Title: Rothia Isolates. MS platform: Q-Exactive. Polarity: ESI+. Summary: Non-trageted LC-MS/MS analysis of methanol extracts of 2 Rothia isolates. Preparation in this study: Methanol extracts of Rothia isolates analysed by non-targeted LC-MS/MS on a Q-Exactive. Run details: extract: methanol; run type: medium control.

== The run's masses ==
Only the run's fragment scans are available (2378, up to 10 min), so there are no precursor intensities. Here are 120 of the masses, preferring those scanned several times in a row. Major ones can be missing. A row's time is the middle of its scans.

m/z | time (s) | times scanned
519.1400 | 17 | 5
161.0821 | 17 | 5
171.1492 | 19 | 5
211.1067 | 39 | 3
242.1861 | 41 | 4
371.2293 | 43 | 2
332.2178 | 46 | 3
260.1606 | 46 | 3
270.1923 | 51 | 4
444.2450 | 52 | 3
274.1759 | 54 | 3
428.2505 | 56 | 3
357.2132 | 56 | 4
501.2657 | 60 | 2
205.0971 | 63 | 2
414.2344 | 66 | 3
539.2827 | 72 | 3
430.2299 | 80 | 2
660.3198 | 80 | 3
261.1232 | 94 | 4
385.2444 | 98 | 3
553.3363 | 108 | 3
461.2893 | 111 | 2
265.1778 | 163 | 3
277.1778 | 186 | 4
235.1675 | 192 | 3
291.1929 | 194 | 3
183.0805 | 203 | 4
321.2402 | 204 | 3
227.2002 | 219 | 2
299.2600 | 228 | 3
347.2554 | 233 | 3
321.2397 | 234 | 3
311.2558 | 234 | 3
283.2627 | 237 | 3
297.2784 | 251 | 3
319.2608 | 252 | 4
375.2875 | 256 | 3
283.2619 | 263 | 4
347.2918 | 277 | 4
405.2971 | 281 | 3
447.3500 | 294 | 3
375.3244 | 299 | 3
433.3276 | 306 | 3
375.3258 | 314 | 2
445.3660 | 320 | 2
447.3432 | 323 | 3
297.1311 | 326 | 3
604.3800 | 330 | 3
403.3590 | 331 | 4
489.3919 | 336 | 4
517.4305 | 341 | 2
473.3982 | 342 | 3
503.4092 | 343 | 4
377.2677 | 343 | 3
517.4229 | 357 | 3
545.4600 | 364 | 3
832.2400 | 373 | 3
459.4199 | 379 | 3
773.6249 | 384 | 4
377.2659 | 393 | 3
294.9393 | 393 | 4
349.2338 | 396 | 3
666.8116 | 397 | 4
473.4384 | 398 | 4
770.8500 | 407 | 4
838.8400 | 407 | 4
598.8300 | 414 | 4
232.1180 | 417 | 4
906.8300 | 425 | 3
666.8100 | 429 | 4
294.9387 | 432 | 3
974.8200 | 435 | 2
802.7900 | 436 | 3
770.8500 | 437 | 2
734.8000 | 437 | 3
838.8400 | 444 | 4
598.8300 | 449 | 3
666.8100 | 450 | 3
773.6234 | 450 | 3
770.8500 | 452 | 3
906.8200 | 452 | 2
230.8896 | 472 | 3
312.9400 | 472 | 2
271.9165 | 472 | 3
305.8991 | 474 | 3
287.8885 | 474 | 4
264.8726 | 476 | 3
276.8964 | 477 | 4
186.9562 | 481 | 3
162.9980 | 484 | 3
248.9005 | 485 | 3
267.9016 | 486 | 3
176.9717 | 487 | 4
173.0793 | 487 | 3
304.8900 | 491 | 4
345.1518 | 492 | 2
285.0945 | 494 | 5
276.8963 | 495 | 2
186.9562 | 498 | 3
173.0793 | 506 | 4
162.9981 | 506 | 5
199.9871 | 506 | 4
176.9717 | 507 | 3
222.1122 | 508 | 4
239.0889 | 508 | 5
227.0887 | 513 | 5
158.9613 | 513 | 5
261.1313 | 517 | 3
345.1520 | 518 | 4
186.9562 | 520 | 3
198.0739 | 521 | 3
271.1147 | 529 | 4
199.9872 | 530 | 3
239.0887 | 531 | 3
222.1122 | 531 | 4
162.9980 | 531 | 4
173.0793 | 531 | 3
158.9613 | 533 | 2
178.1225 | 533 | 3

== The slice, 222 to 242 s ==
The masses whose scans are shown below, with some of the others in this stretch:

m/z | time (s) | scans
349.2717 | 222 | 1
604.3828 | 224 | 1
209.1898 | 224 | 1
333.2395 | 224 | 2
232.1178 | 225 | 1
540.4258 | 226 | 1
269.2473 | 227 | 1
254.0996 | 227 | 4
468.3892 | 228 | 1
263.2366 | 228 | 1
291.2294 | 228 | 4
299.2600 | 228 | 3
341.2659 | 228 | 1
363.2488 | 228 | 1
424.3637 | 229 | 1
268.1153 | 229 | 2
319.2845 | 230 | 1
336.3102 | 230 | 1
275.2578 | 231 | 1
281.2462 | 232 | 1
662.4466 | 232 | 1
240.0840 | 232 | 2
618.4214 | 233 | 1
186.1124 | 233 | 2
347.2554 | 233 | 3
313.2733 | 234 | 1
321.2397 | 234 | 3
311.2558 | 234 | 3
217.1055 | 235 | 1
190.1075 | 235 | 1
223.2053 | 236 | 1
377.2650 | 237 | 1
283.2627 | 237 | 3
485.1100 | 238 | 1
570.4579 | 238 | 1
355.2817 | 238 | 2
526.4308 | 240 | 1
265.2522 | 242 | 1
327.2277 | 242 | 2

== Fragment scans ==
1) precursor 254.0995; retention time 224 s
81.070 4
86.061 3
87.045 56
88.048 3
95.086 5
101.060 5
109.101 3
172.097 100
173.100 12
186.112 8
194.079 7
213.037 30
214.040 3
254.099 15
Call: Tentatively 2-[acetyl(2-acetyloxyethyl)amino]ethyl acetate, CC(=O)OCCN(CCOC(C)=O)C(C)=O (C10H17NO5, [M+Na]+). Confidence 0.62.
Peak formulas, by exact mass:
- 87.045 C4H7O2+ (loss of C6H10NNaO3)
- 95.086 C7H11+ (loss of C3H6NNaO5)
- 101.060 C5H9O2+ (loss of C5H8NNaO3)
- 172.097 C8H14NO3+ (loss of C2H3NaO2)
- 186.112 C9H16NO3+ (loss of CHNaO2)
- 194.079 C8H13NNaO3+ (loss of C2H4O2)
- 254.099 C10H17NNaO5+ (precursor)
Chance of each structure for C10H17NO5 [M+Na]+:
- 2-[acetyl(2-acetyloxyethyl)amino]ethyl acetate, CC(=O)OCCN(CCOC(C)=O)C(C)=O (0.62)
- something else (0.38)

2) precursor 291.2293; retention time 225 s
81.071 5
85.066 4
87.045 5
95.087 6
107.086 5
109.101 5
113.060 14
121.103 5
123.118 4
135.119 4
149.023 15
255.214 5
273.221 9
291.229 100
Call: Composition C17H32NaO2+; not identified further. Another ion of the same compound would help confirm this.

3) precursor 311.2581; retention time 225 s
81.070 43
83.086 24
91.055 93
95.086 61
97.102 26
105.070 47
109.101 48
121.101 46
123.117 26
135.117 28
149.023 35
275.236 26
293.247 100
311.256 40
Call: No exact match. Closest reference: FA 20:2 ([M+H]+ 309.2788), shifted by +1.9793 (+O -CH2). Likely C19H34O3, observed as [M+H]+. The link is tentative.
Peak formulas, by exact mass:
- 81.070 C6H9+
- 83.086 C6H11+
- 91.055 C7H7+
- 95.086 C7H11+
- 97.102 C7H13+
- 105.070 C8H9+
- 109.101 C8H13+
- 121.101 C9H13+ (loss of C10H22O3)
- 123.117 C9H15+ (loss of C10H20O3)
- 135.117 C10H15+ (loss of C9H20O3)
- 275.236 C19H31O+ (loss of 2 H2O)
- 293.247 C19H33O2+ (loss of H2O)
- 311.256 C19H35O3+ (precursor)

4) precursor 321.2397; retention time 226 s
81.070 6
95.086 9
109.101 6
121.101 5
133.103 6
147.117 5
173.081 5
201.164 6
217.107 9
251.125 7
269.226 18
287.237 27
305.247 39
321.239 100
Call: Composition C18H34NaO3+; not identified further. Another ion of the same compound would help confirm this.

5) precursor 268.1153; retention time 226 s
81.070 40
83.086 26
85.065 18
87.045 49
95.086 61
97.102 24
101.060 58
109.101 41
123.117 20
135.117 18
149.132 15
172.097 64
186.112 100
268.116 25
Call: Formula candidates: C11H17F3NO3+, score 0.16. Low-mass fragments fit 172.097 C8H14NO3+, 109.101 C8H13+, 101.060 C5H9O2+, 97.102 C7H13+, 95.086 C7H11+, 87.045 C4H7O2+, 85.065 C5H9O+, 83.086 C6H11+, 81.070 C6H9+.

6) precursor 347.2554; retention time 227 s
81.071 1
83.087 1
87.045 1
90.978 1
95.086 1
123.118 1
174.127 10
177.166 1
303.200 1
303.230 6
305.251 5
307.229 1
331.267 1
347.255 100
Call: Ion formula probably C20H36NaO3+. Another ion of the same compound would help confirm this.

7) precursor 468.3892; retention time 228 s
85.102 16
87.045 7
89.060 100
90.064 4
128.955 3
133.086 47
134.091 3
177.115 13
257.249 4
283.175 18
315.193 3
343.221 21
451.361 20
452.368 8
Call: C24H54NO7+; most likely C24H50O7 as [M+NH4]+. No structure assigned. Confidence 0.80.
Peak formulas, by exact mass:
- 85.102 C6H13+
- 87.045 C4H7O2+
- 283.175 C12H27O7+ (loss of C12H27N)
Chance of each structure for C24H50O7 [M+NH4]+:
- Hexaethylene glycol monododecyl ether, CCCCCCCCCCCCOCCOCCOCCOCCOCCOCCO (0.38)
- CCCCCCCCCCC(C)OCCOCCOCCOCCOCCOCCO (in silico) (0.05)
- something else (0.57)

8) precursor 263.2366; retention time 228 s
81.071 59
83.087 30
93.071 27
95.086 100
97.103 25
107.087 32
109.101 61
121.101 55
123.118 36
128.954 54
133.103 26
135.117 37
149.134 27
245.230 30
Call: Low-mass fragments fit 135.117 C10H15+, 121.101 C9H13+, 109.101 C8H13+, 95.086 C7H11+.

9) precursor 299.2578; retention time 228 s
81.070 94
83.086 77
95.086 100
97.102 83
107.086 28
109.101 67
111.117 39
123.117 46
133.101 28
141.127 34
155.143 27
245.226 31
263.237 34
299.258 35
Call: Composition C18H35O3+; not identified further. Confidence 1.00.
Peak formulas, by exact mass:
- 81.070 C6H9+
- 83.086 C6H11+
- 95.086 C7H11+
- 97.102 C7H13+
- 107.086 C8H11+
- 109.101 C8H13+ (loss of C10H22O3)
- 111.117 C8H15+ (loss of C10H20O3)
- 123.117 C9H15+ (loss of C9H20O3)
- 133.101 C10H13+
- 141.127 C9H17O+ (loss of C9H18O2)
- 155.143 C10H19O+ (loss of C8H16O2)
- 245.226 C18H29+ (loss of 3 H2O)
- 263.237 C18H31O+ (loss of 2 H2O)
- 299.258 C18H35O3+ (precursor)

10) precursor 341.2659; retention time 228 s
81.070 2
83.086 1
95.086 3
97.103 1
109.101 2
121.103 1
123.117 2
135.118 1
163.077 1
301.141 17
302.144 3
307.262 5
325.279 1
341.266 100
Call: Composition C18H38NaO4+; not identified further. Another ion of the same compound would help confirm this.

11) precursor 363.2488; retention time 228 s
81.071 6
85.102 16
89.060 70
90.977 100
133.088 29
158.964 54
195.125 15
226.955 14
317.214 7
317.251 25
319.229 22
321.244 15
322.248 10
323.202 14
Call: Low-mass fragments fit 89.060 C4H9O2+. Commonly read as 89.060 (polyethylene glycol unit), though other structures fit.

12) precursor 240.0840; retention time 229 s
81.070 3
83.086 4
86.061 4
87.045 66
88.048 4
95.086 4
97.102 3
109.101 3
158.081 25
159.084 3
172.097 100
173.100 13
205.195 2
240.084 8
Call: Formula candidates: C9H15NNaO5+, score 0.19. Low-mass fragments fit 172.097 C8H14NO3+, 158.081 C7H12NO3+, 87.045 C4H7O2+.

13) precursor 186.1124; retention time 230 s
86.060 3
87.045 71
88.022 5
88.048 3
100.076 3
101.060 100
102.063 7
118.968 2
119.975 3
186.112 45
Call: Composition C9H16NO3+; not identified further. Confidence 0.99.
Peak formulas, by exact mass:
- 87.045 C4H7O2+ (loss of C5H9NO)
- 101.060 C5H9O2+ (loss of C4H7NO)
- 186.112 C9H16NO3+ (precursor)

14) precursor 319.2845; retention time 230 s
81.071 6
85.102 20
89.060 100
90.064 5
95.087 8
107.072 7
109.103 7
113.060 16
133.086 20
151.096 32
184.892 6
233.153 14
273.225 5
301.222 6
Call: Tentatively Triethylene Glycol Monododecyl Ether, CCCCCCCCCCCCOCCOCCOCCO or a related isomer (C18H38O4, [M+H]+). Another ion of the same compound would help confirm this. Confidence 0.50.
Peak formulas, by exact mass:
- 85.102 C6H13+
- 113.060 C6H9O2+
- 151.096 C6H15O4+ (loss of C12H24)

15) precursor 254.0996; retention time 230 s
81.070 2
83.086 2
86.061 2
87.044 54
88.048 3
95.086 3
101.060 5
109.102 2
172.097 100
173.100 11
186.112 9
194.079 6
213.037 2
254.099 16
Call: Tentatively 2-[acetyl(2-acetyloxyethyl)amino]ethyl acetate, CC(=O)OCCN(CCOC(C)=O)C(C)=O (C10H17NO5, [M+Na]+). Confidence 0.65. Class: Carboxylic acids and derivatives.
Peak formulas, by exact mass:
- 87.044 C4H7O2+ (loss of C6H10NNaO3)
- 101.060 C5H9O2+ (loss of C5H8NNaO3)
- 172.097 C8H14NO3+ (loss of C2H3NaO2)
- 186.112 C9H16NO3+ (loss of CHNaO2)
- 194.079 C8H13NNaO3+ (loss of C2H4O2)
- 254.099 C10H17NNaO5+ (precursor)
Chance of each structure for C10H17NO5 [M+Na]+:
- 2-[acetyl(2-acetyloxyethyl)amino]ethyl acetate, CC(=O)OCCN(CCOC(C)=O)C(C)=O (0.65)
- something else (0.35)

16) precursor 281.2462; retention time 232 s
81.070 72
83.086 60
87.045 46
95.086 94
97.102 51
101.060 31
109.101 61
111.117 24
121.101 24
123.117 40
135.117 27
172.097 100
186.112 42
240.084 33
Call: Ion formula probably C18H33O2+. Confidence 0.80.
Peak formulas, by exact mass:
- 81.070 C6H9+
- 83.086 C6H11+ (loss of C12H22O2)
- 87.045 C4H7O2+ (loss of C14H26)
- 95.086 C7H11+ (loss of C11H22O2)
- 97.102 C7H13+ (loss of C11H20O2)
- 101.060 C5H9O2+ (loss of C13H24)
- 109.101 C8H13+ (loss of C10H20O2)
- 111.117 C8H15+ (loss of C10H18O2)
- 121.101 C9H13+ (loss of C9H20O2)
- 123.117 C9H15+ (loss of C9H18O2)
- 135.117 C10H15+ (loss of C8H18O2)

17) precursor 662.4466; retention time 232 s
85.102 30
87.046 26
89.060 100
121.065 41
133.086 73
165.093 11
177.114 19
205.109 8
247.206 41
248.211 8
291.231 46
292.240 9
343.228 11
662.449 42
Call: Tentatively CCCCCCCCCc1ccc(OCCOCCOCCOCCOCCOCCOCCOCCOCCC(=O)O)cc1 (C34H60O11, [M+NH4]+). Confidence 0.55.
Peak formulas, by exact mass:
- 89.060 C4H9O2+
- 121.065 C8H9O+
- 133.086 C6H13O3+
- 247.206 C17H27O+
- 291.231 C19H31O2+
- 662.449 C34H64NO11+ (precursor)
Chance of each structure for C34H60O11 [M+NH4]+:
- CCCCCCCCCc1ccc(OCCOCCOCCOCCOCCOCCOCCOCCOCCC(=O)O)cc1 (0.55)
- CCCCCCCCCc1ccc(OCCOCCOCCOCCOCCOCCOCCOCCOCC(=O)OC)cc1 (0.05)
- CCCCCCCCc1ccc(OCCOCCOCCOCCOCCOCCOCCOCCOCCOCC=O)cc1 (0.03)
- something else (0.37)

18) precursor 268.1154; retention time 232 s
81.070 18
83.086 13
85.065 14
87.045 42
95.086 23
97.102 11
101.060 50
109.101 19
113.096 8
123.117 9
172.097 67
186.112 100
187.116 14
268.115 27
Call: Formula candidates: C11H17F3NO3+, score 0.16. Low-mass fragments fit 172.097 C8H14NO3+, 113.096 C7H13O+, 109.101 C8H13+, 101.060 C5H9O2+, 97.102 C7H13+, 95.086 C7H11+, 87.045 C4H7O2+, 85.065 C5H9O+, 83.086 C6H11+, 81.070 C6H9+.

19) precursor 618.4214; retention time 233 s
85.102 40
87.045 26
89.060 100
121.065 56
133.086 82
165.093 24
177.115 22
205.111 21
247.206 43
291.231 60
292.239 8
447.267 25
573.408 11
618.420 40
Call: Composition C32H60NO10+; not identified further. Confidence 0.98.
Peak formulas, by exact mass:
- 85.102 C6H13+
- 89.060 C4H9O2+
- 121.065 C8H9O+
- 133.086 C6H13O3+
- 177.115 C11H15NO+•
- 205.111 C12H15NO2+•
- 247.206 C17H27O+
- 291.231 C19H31O2+
- 618.420 C32H60NO10+ (precursor)

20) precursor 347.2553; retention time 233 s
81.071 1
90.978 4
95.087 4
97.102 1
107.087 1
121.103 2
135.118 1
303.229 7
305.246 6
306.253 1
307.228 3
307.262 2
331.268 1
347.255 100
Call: Ion formula probably C20H36NaO3+.

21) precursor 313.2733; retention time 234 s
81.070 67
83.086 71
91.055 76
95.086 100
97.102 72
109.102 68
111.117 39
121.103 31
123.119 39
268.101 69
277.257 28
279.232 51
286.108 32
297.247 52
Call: Composition C19H37O3+; not identified further. Confidence 1.00.
Peak formulas, by exact mass:
- 81.070 C6H9+
- 83.086 C6H11+
- 91.055 C7H7+
- 95.086 C7H11+
- 97.102 C7H13+
- 109.102 C8H13+
- 111.117 C8H15+
- 279.232 C18H31O2+

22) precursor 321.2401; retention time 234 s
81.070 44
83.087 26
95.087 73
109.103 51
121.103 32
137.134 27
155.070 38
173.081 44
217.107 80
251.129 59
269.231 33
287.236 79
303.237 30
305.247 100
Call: Low-mass fragments fit 81.070 C6H9+.

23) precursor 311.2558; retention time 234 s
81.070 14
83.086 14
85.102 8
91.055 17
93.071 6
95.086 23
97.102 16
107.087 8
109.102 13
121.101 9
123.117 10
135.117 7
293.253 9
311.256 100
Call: Low-mass fragments fit 109.102 C8H13+, 97.102 C7H13+, 95.086 C7H11+, 91.055 C7H7+, 85.102 C6H13+, 83.086 C6H11+, 81.070 C6H9+. Commonly read as 91.055 (benzyl or tropylium), though other structures fit.

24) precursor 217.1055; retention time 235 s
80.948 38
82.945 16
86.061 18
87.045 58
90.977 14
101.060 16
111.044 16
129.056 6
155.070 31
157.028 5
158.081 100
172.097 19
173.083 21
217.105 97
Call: Ion formula probably C9H14N4NaO+. The call may need more than this one scan.

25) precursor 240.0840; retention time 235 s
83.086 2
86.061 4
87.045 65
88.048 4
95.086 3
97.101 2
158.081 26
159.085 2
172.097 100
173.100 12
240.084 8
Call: Formula candidates: C9H15NNaO5+, score 0.19. Low-mass fragments fit 172.097 C8H14NO3+, 158.081 C7H12NO3+, 87.045 C4H7O2+.

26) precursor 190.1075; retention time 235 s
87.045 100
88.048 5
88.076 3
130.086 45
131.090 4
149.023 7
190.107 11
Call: Composition C8H16NO4+; not identified further. Confidence 1.00. Class: Carboxylic acids and derivatives.
Peak formulas, by exact mass:
- 87.045 C4H7O2+ (loss of C4H9NO2)
- 130.086 C6H12NO2+ (loss of C2H4O2)
- 190.107 C8H16NO4+ (precursor)

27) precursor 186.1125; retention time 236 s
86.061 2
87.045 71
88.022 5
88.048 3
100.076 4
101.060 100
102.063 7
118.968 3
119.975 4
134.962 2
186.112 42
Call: Composition C9H16NO3+; not identified further. Confidence 0.99.
Peak formulas, by exact mass:
- 87.045 C4H7O2+ (loss of C5H9NO)
- 101.060 C5H9O2+ (loss of C4H7NO)
- 186.112 C9H16NO3+ (precursor)

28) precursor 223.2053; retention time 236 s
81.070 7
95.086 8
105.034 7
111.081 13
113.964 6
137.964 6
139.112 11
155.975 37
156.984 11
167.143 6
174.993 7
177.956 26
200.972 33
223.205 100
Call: C15H27O+; most likely C15H26O as [M+H]+. No structure assigned.

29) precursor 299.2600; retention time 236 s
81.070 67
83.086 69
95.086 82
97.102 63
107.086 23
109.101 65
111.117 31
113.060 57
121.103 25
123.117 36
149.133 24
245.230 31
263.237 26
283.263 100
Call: Low-mass fragments fit 123.117 C9H15+, 113.060 C6H9O2+, 111.117 C8H15+, 109.101 C8H13+, 97.102 C7H13+, 95.086 C7H11+, 83.086 C6H11+, 81.070 C6H9+.

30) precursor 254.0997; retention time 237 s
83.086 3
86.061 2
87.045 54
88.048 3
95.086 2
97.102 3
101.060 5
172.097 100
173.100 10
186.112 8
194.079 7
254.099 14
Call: Tentatively 2-[acetyl(2-acetyloxyethyl)amino]ethyl acetate, CC(=O)OCCN(CCOC(C)=O)C(C)=O (C10H17NO5, [M+Na]+). Confidence 0.65. Class: Carboxylic acids and derivatives.
Peak formulas, by exact mass:
- 87.045 C4H7O2+ (loss of C6H10NNaO3)
- 101.060 C5H9O2+ (loss of C5H8NNaO3)
- 172.097 C8H14NO3+ (loss of C2H3NaO2)
- 186.112 C9H16NO3+ (loss of CHNaO2)
- 194.079 C8H13NNaO3+ (loss of C2H4O2)
- 254.099 C10H17NNaO5+ (precursor)
Chance of each structure for C10H17NO5 [M+Na]+:
- 2-[acetyl(2-acetyloxyethyl)amino]ethyl acetate, CC(=O)OCCN(CCOC(C)=O)C(C)=O (0.65)
- something else (0.35)

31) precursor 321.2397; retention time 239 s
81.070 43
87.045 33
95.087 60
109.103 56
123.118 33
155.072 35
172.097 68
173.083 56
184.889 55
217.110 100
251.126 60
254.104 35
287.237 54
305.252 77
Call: Low-mass fragments fit 81.070 C6H9+.

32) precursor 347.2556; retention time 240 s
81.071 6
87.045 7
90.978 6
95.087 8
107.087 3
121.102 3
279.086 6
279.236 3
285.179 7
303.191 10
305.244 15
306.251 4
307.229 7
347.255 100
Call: Ion formula probably C20H36NaO3+. Another ion of the same compound would help confirm this.

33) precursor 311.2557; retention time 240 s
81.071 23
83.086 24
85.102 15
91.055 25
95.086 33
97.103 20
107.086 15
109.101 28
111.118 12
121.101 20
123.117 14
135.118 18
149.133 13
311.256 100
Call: Low-mass fragments fit 109.101 C8H13+, 107.086 C8H11+, 95.086 C7H11+, 91.055 C7H7+, 85.102 C6H13+, 83.086 C6H11+. Commonly read as 91.055 (benzyl or tropylium), though other structures fit.

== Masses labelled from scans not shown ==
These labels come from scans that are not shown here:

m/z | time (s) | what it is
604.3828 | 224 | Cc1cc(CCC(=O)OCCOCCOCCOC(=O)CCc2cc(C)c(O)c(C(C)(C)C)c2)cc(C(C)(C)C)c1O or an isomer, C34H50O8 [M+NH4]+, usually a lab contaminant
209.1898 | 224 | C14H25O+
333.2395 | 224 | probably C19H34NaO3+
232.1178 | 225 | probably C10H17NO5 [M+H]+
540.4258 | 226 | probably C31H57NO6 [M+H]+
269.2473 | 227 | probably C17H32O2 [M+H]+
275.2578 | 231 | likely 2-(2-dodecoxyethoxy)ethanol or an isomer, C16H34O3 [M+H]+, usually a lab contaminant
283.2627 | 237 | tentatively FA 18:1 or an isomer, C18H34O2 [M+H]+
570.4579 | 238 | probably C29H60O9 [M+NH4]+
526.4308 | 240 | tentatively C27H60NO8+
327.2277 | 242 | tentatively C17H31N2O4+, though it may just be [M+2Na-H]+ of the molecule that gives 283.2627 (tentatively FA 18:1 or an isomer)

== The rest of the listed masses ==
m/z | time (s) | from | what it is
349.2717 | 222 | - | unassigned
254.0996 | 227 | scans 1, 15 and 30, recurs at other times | tentatively 2-[acetyl(2-acetyloxyethyl)amino]ethyl acetate, C10H17NO5 [M+Na]+, usually a lab contaminant (perhaps background, or a peak's tail)
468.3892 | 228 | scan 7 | probably C24H50O7 [M+NH4]+
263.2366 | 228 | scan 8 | unassigned
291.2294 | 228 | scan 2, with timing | probably [M+Na]+ of the molecule that gives 269.2473 (C17H32O2)
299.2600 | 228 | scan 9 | C18H35O3+
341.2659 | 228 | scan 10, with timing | probably [M+Na]+ of the molecule that gives 319.2845 (tentatively Triethylene Glycol Monododecyl Ether or an isomer), usually a lab contaminant
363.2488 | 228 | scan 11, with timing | probably [M+2Na-H]+ of the molecule that gives 319.2845 (tentatively Triethylene Glycol Monododecyl Ether or an isomer), usually a lab contaminant
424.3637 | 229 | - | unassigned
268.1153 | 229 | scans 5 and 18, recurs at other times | unassigned (perhaps background, or a peak's tail)
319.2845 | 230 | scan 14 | tentatively Triethylene Glycol Monododecyl Ether or an isomer, C18H38O4 [M+H]+, usually a lab contaminant
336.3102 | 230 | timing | probably [M+NH4]+ of the molecule that gives 319.2845 (tentatively Triethylene Glycol Monododecyl Ether or an isomer), usually a lab contaminant
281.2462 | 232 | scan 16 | tentatively C18H33O2+
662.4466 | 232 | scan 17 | tentatively CCCCCCCCCc1ccc(OCCOCCOCCOCCOCCOCCOCCOCCOCCC(=O)O)cc1, C34H60O11 [M+NH4]+, usually a lab contaminant
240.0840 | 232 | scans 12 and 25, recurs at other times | unassigned (perhaps background, or a peak's tail)
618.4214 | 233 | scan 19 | C32H60NO10+
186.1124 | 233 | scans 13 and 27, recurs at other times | C9H16NO3+ (perhaps background, or a peak's tail)
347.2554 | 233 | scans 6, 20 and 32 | tentatively C20H36NaO3+
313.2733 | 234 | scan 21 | C19H37O3+
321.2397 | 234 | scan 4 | probably C18H34NaO3+
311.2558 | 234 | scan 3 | probably C19H34O3 [M+H]+
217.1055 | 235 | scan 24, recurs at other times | tentatively C9H14N4NaO+ (perhaps background, or a peak's tail)
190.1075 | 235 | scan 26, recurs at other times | C8H16NO4+ (perhaps background, or a peak's tail)
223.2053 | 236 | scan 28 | probably C15H26O [M+H]+
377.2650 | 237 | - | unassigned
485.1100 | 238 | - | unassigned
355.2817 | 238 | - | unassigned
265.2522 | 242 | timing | probably [M+H-H2O]+ of the molecule that gives 283.2627 (tentatively FA 18:1 or an isomer)

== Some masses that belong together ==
- At 227 s, 2 masses probably come from one molecule, C17H32O2: 269.2473 [M+H]+ and 291.2294 [M+Na]+.
- At 230 s, 4 masses probably come from one molecule, tentatively Triethylene Glycol Monododecyl Ether or an isomer (C18H38O4), usually a lab contaminant: 319.2845 [M+H]+, 341.2659 [M+Na]+, 336.3102 [M+NH4]+ and 363.2488 [M+2Na-H]+.
- At 237 s, 2 masses probably come from one molecule, tentatively FA 18:1 or an isomer (C18H34O2): 283.2627 [M+H]+ and 265.2522 [M+H-H2O]+.